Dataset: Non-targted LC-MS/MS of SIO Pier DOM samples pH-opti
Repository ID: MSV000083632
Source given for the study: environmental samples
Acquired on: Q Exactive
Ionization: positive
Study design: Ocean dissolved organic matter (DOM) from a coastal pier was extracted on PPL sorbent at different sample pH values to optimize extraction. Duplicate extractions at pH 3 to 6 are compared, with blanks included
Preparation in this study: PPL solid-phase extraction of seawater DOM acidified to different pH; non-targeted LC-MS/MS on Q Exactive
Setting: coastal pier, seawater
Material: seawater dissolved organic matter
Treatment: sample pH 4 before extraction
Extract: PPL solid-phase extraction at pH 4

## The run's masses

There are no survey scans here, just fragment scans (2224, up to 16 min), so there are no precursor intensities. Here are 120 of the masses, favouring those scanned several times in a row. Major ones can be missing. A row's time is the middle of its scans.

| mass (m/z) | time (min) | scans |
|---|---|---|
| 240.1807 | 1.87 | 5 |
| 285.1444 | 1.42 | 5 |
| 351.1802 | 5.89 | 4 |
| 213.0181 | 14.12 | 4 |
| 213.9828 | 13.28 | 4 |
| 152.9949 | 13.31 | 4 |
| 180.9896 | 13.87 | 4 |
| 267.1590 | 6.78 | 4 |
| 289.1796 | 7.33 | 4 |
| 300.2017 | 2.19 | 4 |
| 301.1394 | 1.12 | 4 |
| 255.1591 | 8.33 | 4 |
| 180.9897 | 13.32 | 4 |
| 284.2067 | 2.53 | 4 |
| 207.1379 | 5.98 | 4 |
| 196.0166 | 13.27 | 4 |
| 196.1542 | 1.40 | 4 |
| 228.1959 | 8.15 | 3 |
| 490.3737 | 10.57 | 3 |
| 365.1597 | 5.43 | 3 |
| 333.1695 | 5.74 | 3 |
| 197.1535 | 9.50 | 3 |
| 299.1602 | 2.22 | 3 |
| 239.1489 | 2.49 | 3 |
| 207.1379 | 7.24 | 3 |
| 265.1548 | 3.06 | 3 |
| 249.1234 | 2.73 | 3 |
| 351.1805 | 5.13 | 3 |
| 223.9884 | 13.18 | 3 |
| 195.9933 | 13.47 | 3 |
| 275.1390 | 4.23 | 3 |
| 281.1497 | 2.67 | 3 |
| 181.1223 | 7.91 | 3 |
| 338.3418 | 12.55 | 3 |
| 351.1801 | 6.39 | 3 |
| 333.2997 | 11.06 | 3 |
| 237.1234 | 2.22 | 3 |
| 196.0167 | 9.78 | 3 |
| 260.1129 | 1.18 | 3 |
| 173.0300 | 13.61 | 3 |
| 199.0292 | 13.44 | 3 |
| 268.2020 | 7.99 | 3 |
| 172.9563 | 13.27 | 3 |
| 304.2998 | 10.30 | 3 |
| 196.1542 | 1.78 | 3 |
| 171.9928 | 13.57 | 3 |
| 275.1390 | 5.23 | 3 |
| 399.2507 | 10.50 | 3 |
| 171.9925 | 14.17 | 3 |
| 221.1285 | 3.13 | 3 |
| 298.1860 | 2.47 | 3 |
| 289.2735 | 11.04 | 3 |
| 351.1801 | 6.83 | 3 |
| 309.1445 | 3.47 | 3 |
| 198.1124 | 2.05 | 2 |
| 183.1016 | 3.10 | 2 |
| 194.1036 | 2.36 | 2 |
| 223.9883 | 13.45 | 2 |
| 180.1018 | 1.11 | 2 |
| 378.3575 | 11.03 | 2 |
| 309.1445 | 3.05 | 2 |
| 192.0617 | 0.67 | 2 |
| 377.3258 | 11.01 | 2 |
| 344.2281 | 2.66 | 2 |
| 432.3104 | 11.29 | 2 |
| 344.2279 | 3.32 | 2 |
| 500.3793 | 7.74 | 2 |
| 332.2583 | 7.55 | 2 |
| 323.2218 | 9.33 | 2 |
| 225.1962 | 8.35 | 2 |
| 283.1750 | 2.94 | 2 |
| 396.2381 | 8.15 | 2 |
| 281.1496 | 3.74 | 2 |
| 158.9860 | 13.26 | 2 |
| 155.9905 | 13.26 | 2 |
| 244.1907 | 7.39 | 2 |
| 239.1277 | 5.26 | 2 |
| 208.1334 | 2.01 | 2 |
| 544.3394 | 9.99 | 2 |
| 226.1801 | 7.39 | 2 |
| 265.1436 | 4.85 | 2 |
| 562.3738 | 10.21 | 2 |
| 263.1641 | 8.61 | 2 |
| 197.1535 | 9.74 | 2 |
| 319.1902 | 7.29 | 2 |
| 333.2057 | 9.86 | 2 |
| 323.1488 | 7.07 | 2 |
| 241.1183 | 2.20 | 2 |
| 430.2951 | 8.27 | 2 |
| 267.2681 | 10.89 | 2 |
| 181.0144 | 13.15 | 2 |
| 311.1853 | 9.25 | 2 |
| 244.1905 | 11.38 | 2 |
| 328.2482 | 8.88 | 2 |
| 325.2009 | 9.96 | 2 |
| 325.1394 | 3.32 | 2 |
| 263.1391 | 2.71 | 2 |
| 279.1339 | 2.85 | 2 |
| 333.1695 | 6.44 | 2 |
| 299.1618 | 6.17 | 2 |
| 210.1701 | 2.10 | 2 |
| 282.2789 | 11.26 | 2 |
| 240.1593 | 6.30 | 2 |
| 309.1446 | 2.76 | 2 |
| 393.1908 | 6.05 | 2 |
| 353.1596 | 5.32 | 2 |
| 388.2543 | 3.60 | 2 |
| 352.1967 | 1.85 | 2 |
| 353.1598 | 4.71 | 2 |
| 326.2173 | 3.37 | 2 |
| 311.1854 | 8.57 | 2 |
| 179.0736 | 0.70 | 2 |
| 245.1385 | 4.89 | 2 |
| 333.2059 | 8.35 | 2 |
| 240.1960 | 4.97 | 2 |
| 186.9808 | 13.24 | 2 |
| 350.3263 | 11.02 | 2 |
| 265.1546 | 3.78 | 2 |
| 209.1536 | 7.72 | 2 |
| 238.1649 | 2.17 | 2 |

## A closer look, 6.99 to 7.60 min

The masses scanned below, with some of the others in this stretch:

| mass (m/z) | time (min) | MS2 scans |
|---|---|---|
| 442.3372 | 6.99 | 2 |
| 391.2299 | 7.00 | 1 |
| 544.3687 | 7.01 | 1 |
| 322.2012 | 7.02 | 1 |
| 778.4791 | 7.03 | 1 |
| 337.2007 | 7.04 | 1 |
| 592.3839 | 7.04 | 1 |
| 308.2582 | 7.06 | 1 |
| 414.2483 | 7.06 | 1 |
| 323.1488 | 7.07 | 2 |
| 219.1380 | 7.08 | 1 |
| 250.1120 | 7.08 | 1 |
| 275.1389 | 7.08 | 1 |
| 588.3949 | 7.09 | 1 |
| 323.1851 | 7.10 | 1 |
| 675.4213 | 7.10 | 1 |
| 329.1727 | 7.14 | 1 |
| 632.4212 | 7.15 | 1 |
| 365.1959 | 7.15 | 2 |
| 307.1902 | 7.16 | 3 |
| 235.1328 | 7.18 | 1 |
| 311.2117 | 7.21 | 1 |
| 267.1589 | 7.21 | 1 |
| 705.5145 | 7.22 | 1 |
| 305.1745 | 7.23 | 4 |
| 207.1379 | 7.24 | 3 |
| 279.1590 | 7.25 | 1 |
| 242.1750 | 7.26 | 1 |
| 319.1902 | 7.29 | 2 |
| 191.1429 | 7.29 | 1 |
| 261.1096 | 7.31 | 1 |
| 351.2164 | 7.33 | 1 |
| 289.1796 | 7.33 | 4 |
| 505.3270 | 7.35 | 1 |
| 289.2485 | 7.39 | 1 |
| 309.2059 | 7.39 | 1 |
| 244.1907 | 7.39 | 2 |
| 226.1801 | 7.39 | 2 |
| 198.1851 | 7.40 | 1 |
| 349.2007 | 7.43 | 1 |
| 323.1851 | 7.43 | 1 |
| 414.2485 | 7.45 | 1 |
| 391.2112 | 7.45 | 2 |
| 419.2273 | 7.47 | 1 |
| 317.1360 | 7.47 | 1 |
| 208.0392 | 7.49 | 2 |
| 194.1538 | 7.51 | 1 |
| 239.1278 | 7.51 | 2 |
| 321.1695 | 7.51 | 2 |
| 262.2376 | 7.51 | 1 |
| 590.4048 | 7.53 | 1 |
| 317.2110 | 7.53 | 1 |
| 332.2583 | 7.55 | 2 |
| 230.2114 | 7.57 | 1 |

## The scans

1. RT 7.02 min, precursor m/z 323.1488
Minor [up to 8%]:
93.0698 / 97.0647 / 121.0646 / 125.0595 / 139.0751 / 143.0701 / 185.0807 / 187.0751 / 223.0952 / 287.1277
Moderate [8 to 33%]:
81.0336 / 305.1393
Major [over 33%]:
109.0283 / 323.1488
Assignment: Composition C17H23O6+; not identified further.
Fragment ions:
- 81.0336: C5H5O+
- 97.0647: C6H9O+
- 109.0283: C6H5O2+
- 121.0646: C8H9O+
- 125.0595: C7H9O2+
- 139.0751: C8H11O2+
- 143.0701: C7H11O3+
- 185.0807: C9H13O4+
- 187.0751: C12H11O2+
- 287.1277: C17H19O4+ (2 H2O lost)
- 323.1488: C17H23O6+ (precursor)

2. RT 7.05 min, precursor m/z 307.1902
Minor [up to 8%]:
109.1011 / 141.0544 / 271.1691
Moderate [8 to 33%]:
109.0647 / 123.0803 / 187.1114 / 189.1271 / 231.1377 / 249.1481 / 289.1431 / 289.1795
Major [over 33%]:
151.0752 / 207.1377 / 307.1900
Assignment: Composition C18H27O4+; not identified further.
Fragment ions:
- 109.0647: C7H9O+
- 109.1011: C8H13+
- 123.0803: C8H11O+
- 141.0544: C7H9O3+
- 151.0752: C9H11O2+
- 187.1114: C13H15O+
- 189.1271: C13H17O+
- 207.1377: C13H19O2+
- 231.1377: C15H19O2+ (C3H8O2 lost)
- 249.1481: C15H21O3+ (C3H6O lost)
- 271.1691: C18H23O2+ (2 H2O lost)
- 289.1795: C18H25O3+ (H2O lost)
- 307.1900: C18H27O4+ (precursor)

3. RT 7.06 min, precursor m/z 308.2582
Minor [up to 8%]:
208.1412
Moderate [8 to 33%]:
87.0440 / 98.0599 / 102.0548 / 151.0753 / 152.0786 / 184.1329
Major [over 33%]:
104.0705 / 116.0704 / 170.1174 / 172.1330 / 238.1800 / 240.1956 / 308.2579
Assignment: Composition C19H34NO2+; not identified further.
Fragment ions:
- 87.0440: C4H7O2+
- 98.0599: C5H8NO+
- 102.0548: C4H8NO2+
- 104.0705: C4H10NO2+
- 116.0704: C5H10NO2+
- 151.0753: C9H11O2+
- 170.1174: C9H16NO2+
- 172.1330: C9H18NO2+
- 184.1329: C10H18NO2+
- 238.1800: C14H24NO2+ (C5H10 lost)
- 240.1956: C14H26NO2+ (C5H8 lost)
- 308.2579: C19H34NO2+ (precursor)

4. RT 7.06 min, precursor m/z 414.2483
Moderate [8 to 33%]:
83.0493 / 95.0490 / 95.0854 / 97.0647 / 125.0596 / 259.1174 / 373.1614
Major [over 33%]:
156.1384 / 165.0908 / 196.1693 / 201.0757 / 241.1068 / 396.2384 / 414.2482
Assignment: Composition C21H36NO7+; not identified further.
Fragment ions:
- 83.0493: C5H7O+
- 95.0490: C6H7O+
- 95.0854: C7H11+
- 97.0647: C6H9O+
- 125.0596: C7H9O2+
- 156.1384: C9H18NO+
- 165.0908: C10H13O2+
- 196.1693: C12H22NO+
- 201.0757: C9H13O5+
- 241.1068: C12H17O5+
- 259.1174: C12H19O6+
- 396.2384: C21H34NO6+ (H2O lost)
- 414.2482: C21H36NO7+ (precursor)

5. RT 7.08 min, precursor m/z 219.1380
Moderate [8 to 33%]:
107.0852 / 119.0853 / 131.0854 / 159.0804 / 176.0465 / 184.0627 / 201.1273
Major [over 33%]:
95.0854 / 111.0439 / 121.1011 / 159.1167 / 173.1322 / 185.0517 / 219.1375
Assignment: Composition C14H19O2+; not identified further.
Fragment ions:
- 95.0854: C7H11+
- 107.0852: C8H11+
- 111.0439: C6H7O2+
- 119.0853: C9H11+
- 121.1011: C9H13+ (C5H6O2 lost)
- 131.0854: C10H11+ (C4H8O2 lost)
- 159.0804: C11H11O+ (C3H8O lost)
- 159.1167: C12H15+ (C2H4O2 lost)
- 173.1322: C13H17+ (CH2O2 lost)
- 201.1273: C14H17O+ (H2O lost)
- 219.1375: C14H19O2+ (precursor)

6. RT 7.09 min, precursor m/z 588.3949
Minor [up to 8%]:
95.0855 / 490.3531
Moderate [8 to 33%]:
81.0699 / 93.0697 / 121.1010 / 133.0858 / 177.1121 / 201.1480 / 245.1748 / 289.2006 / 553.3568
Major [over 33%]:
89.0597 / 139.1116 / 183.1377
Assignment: Ion C27H58NO12+, likely [M+NH4]+ of C27H54O12; structure open.
Fragment ions:
- 81.0699: C6H9+
- 89.0597: C4H9O2+
- 93.0697: C7H9+
- 95.0855: C7H11+
- 121.1010: C9H13+
- 133.0858: C6H13O3+
- 139.1116: C9H15O+
- 177.1121: C8H17O4+
- 183.1377: C11H19O2+
- 201.1480: C11H21O3+
- 245.1748: C13H25O4+
- 289.2006: C15H29O5+
- 553.3568: C27H53O11+ (H2O + NH3 lost)

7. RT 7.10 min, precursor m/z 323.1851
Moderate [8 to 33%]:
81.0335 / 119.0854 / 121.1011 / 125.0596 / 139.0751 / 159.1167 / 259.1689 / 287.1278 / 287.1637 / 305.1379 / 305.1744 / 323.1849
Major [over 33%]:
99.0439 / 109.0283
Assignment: Composition C18H27O5+; not identified further.
Fragment ions:
- 81.0335: C5H5O+
- 99.0439: C5H7O2+
- 109.0283: C6H5O2+
- 119.0854: C9H11+
- 121.1011: C9H13+
- 125.0596: C7H9O2+
- 139.0751: C8H11O2+
- 159.1167: C12H15+
- 259.1689: C17H23O2+ (CH2O2 + H2O lost)
- 287.1637: C18H23O3+ (2 H2O lost)
- 305.1744: C18H25O4+ (H2O lost)
- 323.1849: C18H27O5+ (precursor)

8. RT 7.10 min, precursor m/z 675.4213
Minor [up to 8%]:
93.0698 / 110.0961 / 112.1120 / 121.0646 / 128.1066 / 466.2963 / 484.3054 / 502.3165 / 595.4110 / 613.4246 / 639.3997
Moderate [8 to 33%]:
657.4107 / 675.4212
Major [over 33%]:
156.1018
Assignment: Best formula C37H58N2O9 as [M+H]+; not identified further.
Fragment ions:
- 112.1120: C7H14N+
- 156.1018: C8H14NO2+
- 484.3054: C29H42NO5+
- 595.4110: C36H55N2O5+ (CH4O4 lost)
- 639.3997: C37H55N2O7+ (2 H2O lost)
- 657.4107: C37H57N2O8+ (H2O lost)
- 675.4212: C37H59N2O9+ (precursor)

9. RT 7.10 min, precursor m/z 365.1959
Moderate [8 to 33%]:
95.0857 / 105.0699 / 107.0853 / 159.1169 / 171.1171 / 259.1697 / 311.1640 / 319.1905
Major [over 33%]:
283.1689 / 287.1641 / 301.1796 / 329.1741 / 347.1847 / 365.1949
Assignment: Ion C20H29O6+, likely [M+H]+ of C20H28O6; structure open.
Fragment ions:
- 95.0857: C7H11+
- 105.0699: C8H9+
- 107.0853: C8H11+
- 159.1169: C12H15+
- 171.1171: C13H15+
- 259.1697: C17H23O2+
- 283.1689: C19H23O2+
- 287.1641: C18H23O3+ (C2H6O3 lost)
- 301.1796: C19H25O3+ (CH2O2 + H2O lost)
- 311.1640: C20H23O3+ (3 H2O lost)
- 319.1905: C19H27O4+ (CH2O2 lost)
- 329.1741: C20H25O4+ (2 H2O lost)
- 347.1847: C20H27O5+ (H2O lost)
- 365.1949: C20H29O6+ (precursor)

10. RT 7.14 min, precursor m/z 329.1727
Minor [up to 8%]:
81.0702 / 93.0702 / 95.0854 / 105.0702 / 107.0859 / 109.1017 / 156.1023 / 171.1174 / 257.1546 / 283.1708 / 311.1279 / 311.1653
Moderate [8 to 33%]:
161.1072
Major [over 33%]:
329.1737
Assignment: By mass alone: 161.1072 C10H13N2+, 156.1023 C8H14NO2+, 107.0859 C8H11+, 105.0702 C8H9+, 95.0854 C7H11+, 93.0702 C7H9+, 81.0702 C6H9+. No formula scored well. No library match.

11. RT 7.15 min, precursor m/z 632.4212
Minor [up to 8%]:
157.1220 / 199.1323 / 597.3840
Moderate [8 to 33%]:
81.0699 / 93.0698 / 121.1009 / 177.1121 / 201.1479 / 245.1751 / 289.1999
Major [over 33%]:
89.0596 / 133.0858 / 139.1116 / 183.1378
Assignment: Ion C29H62NO13+, likely [M+NH4]+ of C29H58O13; structure open.
Fragment ions:
- 81.0699: C6H9+
- 89.0596: C4H9O2+
- 93.0698: C7H9+
- 121.1009: C9H13+
- 133.0858: C6H13O3+
- 139.1116: C9H15O+
- 157.1220: C9H17O2+
- 177.1121: C8H17O4+
- 183.1378: C11H19O2+
- 199.1323: C11H19O3+
- 201.1479: C11H21O3+
- 245.1751: C13H25O4+
- 289.1999: C15H29O5+
- 597.3840: C29H57O12+ (H2O + NH3 lost)

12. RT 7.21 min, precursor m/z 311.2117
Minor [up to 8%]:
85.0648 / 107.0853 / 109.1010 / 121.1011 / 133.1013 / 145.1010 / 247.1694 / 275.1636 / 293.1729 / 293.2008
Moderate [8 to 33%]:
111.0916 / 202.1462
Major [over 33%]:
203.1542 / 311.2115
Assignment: Composition C20H27N2O+; not identified further.
Fragment ions:
- 111.0916: C6H11N2+
- 202.1462: C13H18N2+•
- 203.1542: C13H19N2+
- 311.2115: C20H27N2O+ (precursor)

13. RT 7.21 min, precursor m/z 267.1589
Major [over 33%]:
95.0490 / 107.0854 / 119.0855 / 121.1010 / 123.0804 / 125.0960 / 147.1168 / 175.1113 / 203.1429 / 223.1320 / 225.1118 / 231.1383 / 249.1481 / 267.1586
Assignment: Composition C15H23O4+; not identified further.
Chance of each structure:
- Dihydroartemisinin, CC1CCC2C(C)C(O)OC3OC4(C)CCC1C32OO4 as [M+H-H2O]+: 27%
- CC1=COC2OC3(C)CCC4C(C)CCC1C24OO3 as [M+H]+: 8%
- something else: 65%
Fragment ions:
- 95.0490: C6H7O+
- 107.0854: C8H11+
- 119.0855: C9H11+
- 121.1010: C9H13+
- 123.0804: C8H11O+
- 125.0960: C8H13O+
- 147.1168: C11H15+
- 175.1113: C12H15O+ (C3H8O3 lost)
- 203.1429: C14H19O+ (CH2O2 + H2O lost)
- 223.1320: C13H19O3+ (C2H4O lost)
- 225.1118: C12H17O4+ (C3H6 lost)
- 231.1383: C15H19O2+ (2 H2O lost)
- 249.1481: C15H21O3+ (H2O lost)
- 267.1586: C15H23O4+ (precursor)

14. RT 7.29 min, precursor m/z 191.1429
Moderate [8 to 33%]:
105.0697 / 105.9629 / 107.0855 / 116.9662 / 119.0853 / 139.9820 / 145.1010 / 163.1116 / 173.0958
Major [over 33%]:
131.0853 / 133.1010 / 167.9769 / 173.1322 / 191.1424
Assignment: Composition C13H19O+; not identified further.
Fragment ions:
- 105.0697: C8H9+ (C5H10O lost)
- 107.0855: C8H11+ (C5H8O lost)
- 119.0853: C9H11+ (C4H8O lost)
- 131.0853: C10H11+ (C3H8O lost)
- 133.1010: C10H13+ (C3H6O lost)
- 145.1010: C11H13+ (C2H6O lost)
- 163.1116: C11H15O+ (C2H4 lost)
- 173.1322: C13H17+ (H2O lost)
- 191.1424: C13H19O+ (precursor)

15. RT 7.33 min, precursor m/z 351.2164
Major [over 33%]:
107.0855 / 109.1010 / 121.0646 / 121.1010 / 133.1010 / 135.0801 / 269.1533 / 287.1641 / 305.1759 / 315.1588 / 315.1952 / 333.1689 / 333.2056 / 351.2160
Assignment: Composition C20H31O5+; not identified further.
Fragment ions:
- 107.0855: C8H11+
- 109.1010: C8H13+
- 121.0646: C8H9O+
- 121.1010: C9H13+
- 133.1010: C10H13+
- 135.0801: C9H11O+
- 269.1533: C18H21O2+
- 287.1641: C18H23O3+
- 315.1952: C20H27O3+ (2 H2O lost)
- 333.2056: C20H29O4+ (H2O lost)
- 351.2160: C20H31O5+ (precursor)

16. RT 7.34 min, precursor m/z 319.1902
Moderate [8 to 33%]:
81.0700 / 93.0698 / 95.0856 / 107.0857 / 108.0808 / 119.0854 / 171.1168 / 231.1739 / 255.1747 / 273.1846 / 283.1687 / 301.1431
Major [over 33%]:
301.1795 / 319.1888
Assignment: Composition C19H27O4+; not identified further.
Fragment ions:
- 81.0700: C6H9+
- 93.0698: C7H9+
- 95.0856: C7H11+
- 107.0857: C8H11+
- 119.0854: C9H11+
- 171.1168: C13H15+
- 231.1739: C16H23O+ (C3H4O3 lost)
- 255.1747: C18H23O+ (CH2O2 + H2O lost)
- 273.1846: C18H25O2+ (CH2O2 lost)
- 283.1687: C19H23O2+ (2 H2O lost)
- 301.1795: C19H25O3+ (H2O lost)
- 319.1888: C19H27O4+ (precursor)

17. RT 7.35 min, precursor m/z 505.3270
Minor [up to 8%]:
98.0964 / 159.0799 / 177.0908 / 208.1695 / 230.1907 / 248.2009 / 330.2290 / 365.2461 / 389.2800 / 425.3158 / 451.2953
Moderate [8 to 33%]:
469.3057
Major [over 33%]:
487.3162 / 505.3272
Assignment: Composition C28H45N2O6+; not identified further.
Fragment ions:
- 389.2800: C23H37N2O3+
- 425.3158: C27H41N2O2+ (CH4O4 lost)
- 469.3057: C28H41N2O4+ (2 H2O lost)
- 487.3162: C28H43N2O5+ (H2O lost)
- 505.3272: C28H45N2O6+ (precursor)

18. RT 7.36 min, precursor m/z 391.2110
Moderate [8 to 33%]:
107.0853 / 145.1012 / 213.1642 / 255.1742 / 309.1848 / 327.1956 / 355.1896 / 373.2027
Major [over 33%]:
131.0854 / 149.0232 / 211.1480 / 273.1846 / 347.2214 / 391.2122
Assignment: Composition C22H31O6+; not identified further.
Fragment ions:
- 107.0853: C8H11+
- 131.0854: C10H11+
- 145.1012: C11H13+
- 149.0232: C8H5O3+
- 211.1480: C16H19+
- 213.1642: C16H21+
- 255.1742: C18H23O+
- 273.1846: C18H25O2+
- 309.1848: C21H25O2+
- 327.1956: C21H27O3+ (CH2O2 + H2O lost)
- 347.2214: C21H31O4+ (CO2 lost)
- 355.1896: C22H27O4+ (2 H2O lost)
- 391.2122: C22H31O6+ (precursor)

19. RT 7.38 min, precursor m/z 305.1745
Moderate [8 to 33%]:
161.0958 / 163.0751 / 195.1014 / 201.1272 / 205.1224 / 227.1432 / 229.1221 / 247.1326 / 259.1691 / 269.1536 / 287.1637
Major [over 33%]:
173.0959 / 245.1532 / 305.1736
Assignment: Composition C18H25O4+; not identified further.
Fragment ions:
- 161.0958: C11H13O+
- 163.0751: C10H11O2+
- 173.0959: C12H13O+
- 195.1014: C11H15O3+
- 201.1272: C14H17O+
- 205.1224: C13H17O2+
- 227.1432: C16H19O+ (C2H6O3 lost)
- 229.1221: C15H17O2+ (C3H8O2 lost)
- 245.1532: C16H21O2+ (C2H4O2 lost)
- 247.1326: C15H19O3+ (C3H6O lost)
- 259.1691: C17H23O2+ (CH2O2 lost)
- 269.1536: C18H21O2+ (2 H2O lost)
- 287.1637: C18H23O3+ (H2O lost)
- 305.1736: C18H25O4+ (precursor)

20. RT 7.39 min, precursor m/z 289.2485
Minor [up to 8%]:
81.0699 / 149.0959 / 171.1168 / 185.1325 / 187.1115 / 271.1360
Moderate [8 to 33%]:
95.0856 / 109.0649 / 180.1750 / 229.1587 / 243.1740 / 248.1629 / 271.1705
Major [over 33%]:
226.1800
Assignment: Tentative composition C15H33N2O3+.
Fragment ions:
- 81.0699: C6H9+
- 95.0856: C7H11+
- 109.0649: C7H9O+
- 149.0959: C10H13O+
- 180.1750: C12H22N+
- 226.1800: C13H24NO2+

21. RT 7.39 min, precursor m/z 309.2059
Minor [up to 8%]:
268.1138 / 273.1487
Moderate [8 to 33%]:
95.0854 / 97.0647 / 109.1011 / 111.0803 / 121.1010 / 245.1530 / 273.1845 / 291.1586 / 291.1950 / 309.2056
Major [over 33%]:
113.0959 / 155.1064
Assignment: Composition C18H29O4+; not identified further.
Fragment ions:
- 95.0854: C7H11+
- 97.0647: C6H9O+
- 109.1011: C8H13+
- 111.0803: C7H11O+
- 113.0959: C7H13O+
- 121.1010: C9H13+
- 155.1064: C9H15O2+
- 245.1530: C16H21O2+
- 273.1845: C18H25O2+ (2 H2O lost)
- 291.1950: C18H27O3+ (H2O lost)
- 309.2056: C18H29O4+ (precursor)

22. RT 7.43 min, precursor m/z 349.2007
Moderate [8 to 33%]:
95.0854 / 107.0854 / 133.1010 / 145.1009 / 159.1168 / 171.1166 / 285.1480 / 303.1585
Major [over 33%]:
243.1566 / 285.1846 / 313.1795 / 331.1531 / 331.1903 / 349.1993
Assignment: Ion C20H29O5+, likely [M+H]+ of C20H28O5; structure open.
Fragment ions:
- 95.0854: C7H11+
- 107.0854: C8H11+
- 133.1010: C10H13+
- 145.1009: C11H13+
- 159.1168: C12H15+
- 171.1166: C13H15+
- 285.1480: C18H21O3+
- 285.1846: C19H25O2+ (CH2O2 + H2O lost)
- 303.1585: C18H23O4+ (C2H6O lost)
- 313.1795: C20H25O3+ (2 H2O lost)
- 331.1903: C20H27O4+ (H2O lost)
- 349.1993: C20H29O5+ (precursor)

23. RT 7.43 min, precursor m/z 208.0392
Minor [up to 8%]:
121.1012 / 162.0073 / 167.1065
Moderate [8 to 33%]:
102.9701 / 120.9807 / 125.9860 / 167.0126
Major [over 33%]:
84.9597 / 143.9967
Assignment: Likely calcium adduct ion: CaC7H10N3O2+.

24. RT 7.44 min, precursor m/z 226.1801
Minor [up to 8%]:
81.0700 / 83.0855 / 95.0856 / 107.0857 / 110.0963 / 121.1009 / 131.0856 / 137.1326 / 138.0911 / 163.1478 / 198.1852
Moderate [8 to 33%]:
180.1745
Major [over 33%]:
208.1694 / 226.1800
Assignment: Composition C13H24NO2+; not identified further.
Fragment ions:
- 81.0700: C6H9+
- 83.0855: C6H11+
- 95.0856: C7H11+
- 107.0857: C8H11+
- 110.0963: C7H12N+
- 121.1009: C9H13+
- 131.0856: C10H11+
- 137.1326: C10H17+ (C3H7NO2 lost)
- 138.0911: C8H12NO+ (C5H12O lost)
- 163.1478: C12H19+ (CH5NO2 lost)
- 180.1745: C12H22N+ (CH2O2 lost)
- 198.1852: C12H24NO+ (CO lost)
- 208.1694: C13H22NO+ (H2O lost)
- 226.1800: C13H24NO2+ (precursor)

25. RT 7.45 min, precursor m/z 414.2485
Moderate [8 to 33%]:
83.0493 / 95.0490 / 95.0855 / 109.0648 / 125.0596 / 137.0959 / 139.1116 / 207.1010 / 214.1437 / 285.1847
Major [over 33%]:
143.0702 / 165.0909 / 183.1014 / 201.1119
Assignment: Composition C21H36NO7+; not identified further.
Fragment ions:
- 83.0493: C5H7O+
- 95.0490: C6H7O+
- 95.0855: C7H11+
- 109.0648: C7H9O+
- 125.0596: C7H9O2+
- 137.0959: C9H13O+
- 139.1116: C9H15O+
- 143.0702: C7H11O3+
- 165.0909: C10H13O2+
- 183.1014: C10H15O3+
- 201.1119: C10H17O4+
- 207.1010: C12H15O3+
- 214.1437: C11H20NO3+
- 285.1847: C19H25O2+

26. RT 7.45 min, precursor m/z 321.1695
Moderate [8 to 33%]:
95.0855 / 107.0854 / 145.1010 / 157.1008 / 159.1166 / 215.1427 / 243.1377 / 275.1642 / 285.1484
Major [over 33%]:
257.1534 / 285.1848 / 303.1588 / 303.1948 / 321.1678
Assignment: Ion C18H25O5+, likely [M+H]+ of C18H24O5; structure open.
Fragment ions:
- 95.0855: C7H11+
- 107.0854: C8H11+
- 145.1010: C11H13+
- 157.1008: C12H13+
- 159.1166: C12H15+
- 215.1427: C15H19O+
- 243.1377: C16H19O2+ (C2H6O3 lost)
- 257.1534: C17H21O2+ (CH2O2 + H2O lost)
- 275.1642: C17H23O3+ (CH2O2 lost)
- 285.1484: C18H21O3+ (2 H2O lost)
- 303.1588: C18H23O4+ (H2O lost)
- 321.1678: C18H25O5+ (precursor)

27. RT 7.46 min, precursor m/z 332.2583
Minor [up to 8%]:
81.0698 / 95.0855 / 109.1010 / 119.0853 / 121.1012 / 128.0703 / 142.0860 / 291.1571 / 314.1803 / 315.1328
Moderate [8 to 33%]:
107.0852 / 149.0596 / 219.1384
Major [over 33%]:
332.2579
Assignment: Tentative composition C21H34NO2+.
Fragment ions:
- 81.0698: C6H9+
- 95.0855: C7H11+
- 107.0852: C8H11+
- 109.1010: C8H13+
- 119.0853: C9H11+
- 121.1012: C9H13+
- 128.0703: C6H10NO2+
- 142.0860: C7H12NO2+
- 149.0596: C9H9O2+
- 219.1384: C14H19O2+
- 332.2579: C21H34NO2+ (precursor)

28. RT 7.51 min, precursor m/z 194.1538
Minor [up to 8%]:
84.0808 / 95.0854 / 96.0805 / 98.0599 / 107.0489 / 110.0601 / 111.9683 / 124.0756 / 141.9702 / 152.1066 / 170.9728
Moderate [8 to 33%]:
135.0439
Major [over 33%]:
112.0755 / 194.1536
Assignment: Composition C12H20NO+; not identified further.
Fragment ions:
- 84.0808: C5H10N+
- 96.0805: C6H10N+ (C6H10O lost)
- 98.0599: C5H8NO+ (C7H12 lost)
- 107.0489: C7H7O+ (C5H13N lost)
- 110.0601: C6H8NO+ (C6H12 lost)
- 112.0755: C6H10NO+ (C6H10 lost)
- 124.0756: C7H10NO+ (C5H10 lost)
- 152.1066: C9H14NO+ (C3H6 lost)
- 194.1536: C12H20NO+ (precursor)

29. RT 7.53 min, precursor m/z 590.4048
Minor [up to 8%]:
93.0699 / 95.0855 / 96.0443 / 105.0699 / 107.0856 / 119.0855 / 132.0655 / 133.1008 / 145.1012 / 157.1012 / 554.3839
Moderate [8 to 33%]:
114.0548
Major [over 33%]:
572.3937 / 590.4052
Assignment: Composition C34H56NO7+; not identified further.
Fragment ions:
- 93.0699: C7H9+
- 96.0443: C5H6NO+
- 114.0548: C5H8NO2+
- 119.0855: C9H11+
- 132.0655: C5H10NO3+
- 554.3839: C34H52NO5+ (2 H2O lost)
- 572.3937: C34H54NO6+ (H2O lost)
- 590.4052: C34H56NO7+ (precursor)

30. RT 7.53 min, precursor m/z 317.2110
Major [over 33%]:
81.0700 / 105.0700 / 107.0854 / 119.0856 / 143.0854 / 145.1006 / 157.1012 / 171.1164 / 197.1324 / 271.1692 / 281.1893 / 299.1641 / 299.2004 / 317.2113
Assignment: Composition C20H29O3+; not identified further.
Fragment ions:
- 81.0700: C6H9+
- 105.0700: C8H9+
- 107.0854: C8H11+
- 119.0856: C9H11+
- 143.0854: C11H11+
- 145.1006: C11H13+
- 157.1012: C12H13+
- 171.1164: C13H15+
- 197.1324: C15H17+
- 271.1692: C18H23O2+ (C2H6O lost)
- 281.1893: C20H25O+ (2 H2O lost)
- 299.2004: C20H27O2+ (H2O lost)
- 317.2113: C20H29O3+ (precursor)

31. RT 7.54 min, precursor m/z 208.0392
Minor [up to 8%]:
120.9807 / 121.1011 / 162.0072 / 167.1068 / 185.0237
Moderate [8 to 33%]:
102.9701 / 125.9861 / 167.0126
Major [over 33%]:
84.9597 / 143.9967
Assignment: Likely calcium adduct ion: CaC7H10N3O2+.

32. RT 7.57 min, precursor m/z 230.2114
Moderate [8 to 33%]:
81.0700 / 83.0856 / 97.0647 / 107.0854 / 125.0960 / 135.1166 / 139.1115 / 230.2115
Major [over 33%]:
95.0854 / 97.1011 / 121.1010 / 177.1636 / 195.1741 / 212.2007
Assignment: Composition C13H28NO2+; not identified further. Likely class: Fatty Acyls.
Fragment ions:
- 81.0700: C6H9+
- 83.0856: C6H11+
- 95.0854: C7H11+
- 97.0647: C6H9O+
- 97.1011: C7H13+
- 107.0854: C8H11+
- 121.1010: C9H13+
- 125.0960: C8H13O+
- 135.1166: C10H15+
- 177.1636: C13H21+ (2 H2O + NH3 lost)
- 195.1741: C13H23O+ (H2O + NH3 lost)
- 212.2007: C13H26NO+ (H2O lost)
- 230.2115: C13H28NO2+ (precursor)

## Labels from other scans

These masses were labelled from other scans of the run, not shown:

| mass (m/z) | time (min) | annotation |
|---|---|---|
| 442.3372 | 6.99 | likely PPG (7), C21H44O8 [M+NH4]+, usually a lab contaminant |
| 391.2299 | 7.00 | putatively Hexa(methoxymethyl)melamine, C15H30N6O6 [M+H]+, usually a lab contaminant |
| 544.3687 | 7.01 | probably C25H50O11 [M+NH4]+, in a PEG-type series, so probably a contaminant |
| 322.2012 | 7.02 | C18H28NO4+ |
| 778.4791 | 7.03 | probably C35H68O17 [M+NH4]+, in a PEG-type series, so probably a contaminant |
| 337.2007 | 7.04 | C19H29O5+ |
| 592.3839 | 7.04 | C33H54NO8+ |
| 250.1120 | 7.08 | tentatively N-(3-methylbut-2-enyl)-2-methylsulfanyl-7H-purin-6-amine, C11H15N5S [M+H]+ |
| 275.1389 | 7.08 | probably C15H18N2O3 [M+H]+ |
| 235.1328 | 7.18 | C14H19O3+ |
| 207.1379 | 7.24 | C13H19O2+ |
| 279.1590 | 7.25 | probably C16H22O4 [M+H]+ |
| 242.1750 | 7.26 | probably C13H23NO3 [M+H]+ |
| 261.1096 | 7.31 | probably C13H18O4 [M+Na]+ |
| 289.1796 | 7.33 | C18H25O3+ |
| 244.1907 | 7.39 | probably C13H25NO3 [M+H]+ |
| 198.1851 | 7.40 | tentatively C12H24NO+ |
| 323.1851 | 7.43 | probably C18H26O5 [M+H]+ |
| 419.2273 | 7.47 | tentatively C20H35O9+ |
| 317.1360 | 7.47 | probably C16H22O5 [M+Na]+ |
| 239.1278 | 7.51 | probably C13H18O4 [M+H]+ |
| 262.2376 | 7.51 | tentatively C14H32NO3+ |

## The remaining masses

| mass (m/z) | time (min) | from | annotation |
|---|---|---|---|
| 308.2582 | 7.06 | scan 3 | C19H34NO2+ |
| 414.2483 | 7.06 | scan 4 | C21H36NO7+ |
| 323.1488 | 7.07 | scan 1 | C17H23O6+ |
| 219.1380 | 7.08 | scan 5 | C14H19O2+ |
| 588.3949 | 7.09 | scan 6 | probably C27H54O12 [M+NH4]+, in a PEG-type series, so probably a contaminant |
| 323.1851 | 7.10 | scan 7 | C18H27O5+ |
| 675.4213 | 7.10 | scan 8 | probably C37H58N2O9 [M+H]+ |
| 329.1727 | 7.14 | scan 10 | unknown |
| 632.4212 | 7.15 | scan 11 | probably C29H58O13 [M+NH4]+, in a PEG-type series, so probably a contaminant |
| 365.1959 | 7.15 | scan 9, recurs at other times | probably C20H28O6 [M+H]+ (perhaps background, or a peak's tail) |
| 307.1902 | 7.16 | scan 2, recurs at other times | C18H27O4+ (perhaps background, or a peak's tail) |
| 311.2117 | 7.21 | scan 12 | C20H27N2O+ |
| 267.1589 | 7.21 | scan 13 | C15H23O4+ |
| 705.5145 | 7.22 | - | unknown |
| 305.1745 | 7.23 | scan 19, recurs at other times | C18H25O4+ (perhaps background, or a peak's tail) |
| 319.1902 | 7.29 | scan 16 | C19H27O4+ |
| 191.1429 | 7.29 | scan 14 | C13H19O+ |
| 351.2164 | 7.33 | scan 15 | C20H31O5+ |
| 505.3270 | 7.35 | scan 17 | C28H45N2O6+ |
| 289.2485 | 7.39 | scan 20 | tentatively C15H33N2O3+ |
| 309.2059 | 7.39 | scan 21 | C18H29O4+ |
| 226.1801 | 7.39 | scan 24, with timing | probably [M+H-H2O]+ of the molecule that gives 244.1907 (C13H25NO3) |
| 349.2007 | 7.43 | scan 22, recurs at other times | probably C20H28O5 [M+H]+ (perhaps background, or a peak's tail) |
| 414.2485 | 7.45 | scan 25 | C21H36NO7+ |
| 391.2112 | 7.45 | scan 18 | C22H31O6+ |
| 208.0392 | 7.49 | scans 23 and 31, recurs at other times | probably a calcium adduct ion (perhaps background, or a peak's tail) |
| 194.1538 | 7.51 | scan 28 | C12H20NO+ |
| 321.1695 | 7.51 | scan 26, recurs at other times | probably C18H24O5 [M+H]+ (perhaps background, or a peak's tail) |
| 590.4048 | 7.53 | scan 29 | C34H56NO7+ |
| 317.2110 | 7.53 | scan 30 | C20H29O3+ |
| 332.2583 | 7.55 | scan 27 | tentatively C21H34NO2+ |
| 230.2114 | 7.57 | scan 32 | C13H28NO2+ |

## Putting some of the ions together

- At 7.39 min, 2 masses probably come from one molecule, C13H25NO3: 244.1907 [M+H]+ and 226.1801 [M+H-H2O]+.